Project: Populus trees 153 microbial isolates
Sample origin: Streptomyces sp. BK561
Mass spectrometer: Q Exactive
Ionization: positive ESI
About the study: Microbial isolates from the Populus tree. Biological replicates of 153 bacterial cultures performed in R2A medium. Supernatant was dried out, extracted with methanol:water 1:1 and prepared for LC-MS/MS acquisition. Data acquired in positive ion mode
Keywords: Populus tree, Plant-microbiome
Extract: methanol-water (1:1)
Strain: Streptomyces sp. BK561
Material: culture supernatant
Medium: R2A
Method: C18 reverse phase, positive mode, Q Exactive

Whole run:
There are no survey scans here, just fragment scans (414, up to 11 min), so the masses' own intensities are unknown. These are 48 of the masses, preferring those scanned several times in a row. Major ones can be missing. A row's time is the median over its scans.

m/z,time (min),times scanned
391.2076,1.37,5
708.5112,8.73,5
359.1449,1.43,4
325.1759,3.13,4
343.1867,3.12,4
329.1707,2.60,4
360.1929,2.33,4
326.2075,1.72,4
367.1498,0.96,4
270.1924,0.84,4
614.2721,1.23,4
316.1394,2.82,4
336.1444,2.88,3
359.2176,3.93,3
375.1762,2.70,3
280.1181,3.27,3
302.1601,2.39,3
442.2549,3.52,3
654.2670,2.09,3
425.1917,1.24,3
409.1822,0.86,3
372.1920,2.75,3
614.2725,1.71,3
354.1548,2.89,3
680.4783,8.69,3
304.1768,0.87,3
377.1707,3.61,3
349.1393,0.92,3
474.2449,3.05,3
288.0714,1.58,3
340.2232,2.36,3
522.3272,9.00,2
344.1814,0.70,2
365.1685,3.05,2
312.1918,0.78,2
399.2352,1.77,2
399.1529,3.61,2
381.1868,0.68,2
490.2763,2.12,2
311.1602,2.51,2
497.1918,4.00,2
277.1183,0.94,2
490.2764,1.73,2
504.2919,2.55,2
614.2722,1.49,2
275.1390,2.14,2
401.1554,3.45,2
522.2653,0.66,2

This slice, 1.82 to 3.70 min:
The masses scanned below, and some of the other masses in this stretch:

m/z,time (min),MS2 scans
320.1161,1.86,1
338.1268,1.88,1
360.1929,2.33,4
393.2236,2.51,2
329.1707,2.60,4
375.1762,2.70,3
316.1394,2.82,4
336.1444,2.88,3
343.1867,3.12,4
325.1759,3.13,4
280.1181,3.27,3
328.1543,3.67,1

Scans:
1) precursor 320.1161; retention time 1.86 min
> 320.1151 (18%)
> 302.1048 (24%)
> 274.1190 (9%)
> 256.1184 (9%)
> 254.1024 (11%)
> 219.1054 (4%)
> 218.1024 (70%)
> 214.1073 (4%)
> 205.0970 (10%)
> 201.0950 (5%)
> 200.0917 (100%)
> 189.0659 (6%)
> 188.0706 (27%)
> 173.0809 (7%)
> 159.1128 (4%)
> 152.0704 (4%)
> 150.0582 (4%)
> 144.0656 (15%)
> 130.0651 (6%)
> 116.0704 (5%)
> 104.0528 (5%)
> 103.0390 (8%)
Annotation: Best ion formula, uncertain: C13H22NO6S+. This ion alone may not settle the call. Confidence 0.86.
Peak formulas, by exact mass:
  103.0390 = C4H7O3+
  104.0528 = C4H10NS+
  116.0704 = C5H10NO2+
  130.0651 = C9H8N+
  144.0656 = C6H10NO3+
  150.0582 = C5H12NO2S+
  152.0704 = C8H10NO2+
  173.0809 = C8H13O4+
  188.0706 = C11H10NO2+
  200.0917 = C9H14NO4+
  218.1024 = C9H16NO5+
  254.1024 = C12H16NO5+
  256.1184 = C12H18NO5+ (CH4OS lost)
  302.1048 = C13H20NO5S+ (H2O lost)
  320.1151 = C13H22NO6S+ (precursor)

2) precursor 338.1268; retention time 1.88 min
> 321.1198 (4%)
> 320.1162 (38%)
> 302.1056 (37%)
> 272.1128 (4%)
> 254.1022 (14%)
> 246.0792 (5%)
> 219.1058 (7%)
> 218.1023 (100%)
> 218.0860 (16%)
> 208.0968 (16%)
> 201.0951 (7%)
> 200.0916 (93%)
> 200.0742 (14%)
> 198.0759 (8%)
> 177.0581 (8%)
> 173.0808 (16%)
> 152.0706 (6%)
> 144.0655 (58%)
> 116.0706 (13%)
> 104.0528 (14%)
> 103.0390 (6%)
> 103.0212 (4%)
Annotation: Likely formula C13H23NO7S ([M+H]+, ion C13H24NO7S+). Confidence 0.90.
Peak formulas, by exact mass:
  103.0212 = C4H7OS+
  103.0390 = C4H7O3+
  104.0528 = C4H10NS+
  116.0706 = C5H10NO2+
  144.0655 = C6H10NO3+
  152.0706 = C8H10NO2+
  173.0808 = C8H13O4+
  177.0581 = C7H13O3S+
  198.0759 = C9H12NO4+
  200.0742 = C9H14NO2S+
  200.0916 = C9H14NO4+
  208.0968 = C11H14NO3+
  218.1023 = C9H16NO5+
  246.0792 = C10H16NO4S+ (C3H8O3 lost)
  254.1022 = C12H16NO5+
  272.1128 = C12H18NO6+
  302.1056 = C13H20NO5S+ (2 H2O lost)
  320.1162 = C13H22NO6S+ (H2O lost)

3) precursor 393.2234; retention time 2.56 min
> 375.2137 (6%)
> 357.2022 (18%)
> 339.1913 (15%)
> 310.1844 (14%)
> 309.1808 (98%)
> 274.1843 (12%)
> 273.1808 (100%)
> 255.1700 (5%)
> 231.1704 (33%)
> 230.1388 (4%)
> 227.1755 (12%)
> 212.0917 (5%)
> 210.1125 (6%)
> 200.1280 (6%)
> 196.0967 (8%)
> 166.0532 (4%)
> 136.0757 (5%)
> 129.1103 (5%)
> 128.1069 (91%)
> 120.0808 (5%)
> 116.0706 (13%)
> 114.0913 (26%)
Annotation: Best ion formula, uncertain: C17H33N2O8+. Confidence 0.55.
Peak formulas, by exact mass:
  114.0913 = C6H12NO+
  116.0706 = C5H10NO2+
  120.0808 = C8H10N+
  128.1069 = C7H14NO+
  136.0757 = C8H10NO+
  196.0967 = C10H14NO3+
  200.1280 = C10H18NO3+
  210.1125 = C11H16NO3+
  212.0917 = C10H14NO4+
  227.1755 = C12H23N2O2+
  231.1704 = C11H23N2O3+
  255.1700 = C13H23N2O3+
  273.1808 = C13H25N2O4+
  309.1808 = C16H25N2O4+
  339.1913 = C17H27N2O5+ (3 H2O lost)
  357.2022 = C17H29N2O6+ (2 H2O lost)
  375.2137 = C17H31N2O7+ (H2O lost)

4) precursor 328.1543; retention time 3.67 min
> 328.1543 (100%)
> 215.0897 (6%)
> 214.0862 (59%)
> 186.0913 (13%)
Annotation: Likely formula C19H21NO4 ([M+H]+, ion C19H22NO4+). Confidence 0.74.
Peak formulas, by exact mass:
  186.0913 = C12H12NO+
  214.0862 = C13H12NO2+
  328.1543 = C19H22NO4+ (precursor)

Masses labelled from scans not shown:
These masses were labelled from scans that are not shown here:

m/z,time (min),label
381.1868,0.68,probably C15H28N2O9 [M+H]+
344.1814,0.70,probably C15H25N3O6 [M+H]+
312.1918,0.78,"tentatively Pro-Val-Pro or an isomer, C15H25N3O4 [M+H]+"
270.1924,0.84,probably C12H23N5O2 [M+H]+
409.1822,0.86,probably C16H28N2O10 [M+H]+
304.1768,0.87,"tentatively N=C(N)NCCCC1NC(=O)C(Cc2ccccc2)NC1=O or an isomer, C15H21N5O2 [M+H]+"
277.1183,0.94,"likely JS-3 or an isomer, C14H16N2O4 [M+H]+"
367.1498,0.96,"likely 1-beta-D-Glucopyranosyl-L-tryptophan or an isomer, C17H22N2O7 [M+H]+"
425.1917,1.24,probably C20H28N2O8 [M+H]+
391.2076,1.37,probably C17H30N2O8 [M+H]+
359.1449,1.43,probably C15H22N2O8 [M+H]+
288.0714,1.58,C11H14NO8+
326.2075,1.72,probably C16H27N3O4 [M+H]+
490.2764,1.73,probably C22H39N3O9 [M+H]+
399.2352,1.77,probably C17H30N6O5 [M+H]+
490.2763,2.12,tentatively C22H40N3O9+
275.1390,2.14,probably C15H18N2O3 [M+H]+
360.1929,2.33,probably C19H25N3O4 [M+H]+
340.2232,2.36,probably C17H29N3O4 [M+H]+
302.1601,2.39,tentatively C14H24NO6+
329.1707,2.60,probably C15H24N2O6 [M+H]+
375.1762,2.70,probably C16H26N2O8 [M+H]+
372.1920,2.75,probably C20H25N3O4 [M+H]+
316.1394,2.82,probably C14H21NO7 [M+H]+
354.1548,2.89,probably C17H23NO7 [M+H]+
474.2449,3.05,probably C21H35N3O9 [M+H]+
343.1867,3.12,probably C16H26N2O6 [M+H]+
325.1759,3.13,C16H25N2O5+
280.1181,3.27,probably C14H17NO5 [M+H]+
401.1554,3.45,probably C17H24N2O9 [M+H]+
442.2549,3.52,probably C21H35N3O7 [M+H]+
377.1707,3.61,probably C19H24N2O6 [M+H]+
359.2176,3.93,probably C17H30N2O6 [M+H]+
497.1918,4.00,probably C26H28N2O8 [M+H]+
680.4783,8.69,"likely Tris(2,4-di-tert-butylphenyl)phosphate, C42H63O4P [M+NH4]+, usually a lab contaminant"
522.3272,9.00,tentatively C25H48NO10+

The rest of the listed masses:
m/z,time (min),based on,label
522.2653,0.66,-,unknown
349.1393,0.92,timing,probably [M+H-H2O]+ of the molecule that gives 367.1498 (likely 1-beta-D-Glucopyranosyl-L-tryptophan or an isomer)
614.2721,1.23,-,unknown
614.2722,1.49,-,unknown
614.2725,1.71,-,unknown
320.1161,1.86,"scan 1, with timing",probably [M+H-H2O]+ of the molecule that gives 338.1268 (C13H23NO7S)
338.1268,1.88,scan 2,probably C13H23NO7S [M+H]+
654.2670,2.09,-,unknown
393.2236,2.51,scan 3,tentatively C17H33N2O8+
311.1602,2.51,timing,probably [M+H-H2O]+ of the molecule that gives 329.1707 (C15H24N2O6)
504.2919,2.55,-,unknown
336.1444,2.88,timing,probably [M+H-H2O]+ of the molecule that gives 354.1548 (C17H23NO7)
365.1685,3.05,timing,probably [M+Na]+ of the molecule that gives 343.1867 (C16H26N2O6)
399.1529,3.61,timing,probably [M+Na]+ of the molecule that gives 377.1707 (C19H24N2O6)
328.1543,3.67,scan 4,probably C19H21NO4 [M+H]+
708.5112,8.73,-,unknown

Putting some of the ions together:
- At 0.96 min, 2 masses probably come from one molecule, likely 1-beta-D-Glucopyranosyl-L-tryptophan or an isomer (C17H22N2O7): 367.1498 [M+H]+ and 349.1393 [M+H-H2O]+.
- At 1.88 min, 2 masses probably come from one molecule, C13H23NO7S: 338.1268 [M+H]+ and 320.1161 [M+H-H2O]+.
- At 2.60 min, 2 masses probably come from one molecule, C15H24N2O6: 329.1707 [M+H]+ and 311.1602 [M+H-H2O]+.
- At 2.89 min, 2 masses probably come from one molecule, C17H23NO7: 354.1548 [M+H]+ and 336.1444 [M+H-H2O]+.
- At 3.12 min, 2 masses probably come from one molecule, C16H26N2O6: 343.1867 [M+H]+ and 365.1685 [M+Na]+.
- At 3.61 min, 2 masses probably come from one molecule, C19H24N2O6: 377.1707 [M+H]+ and 399.1529 [M+Na]+.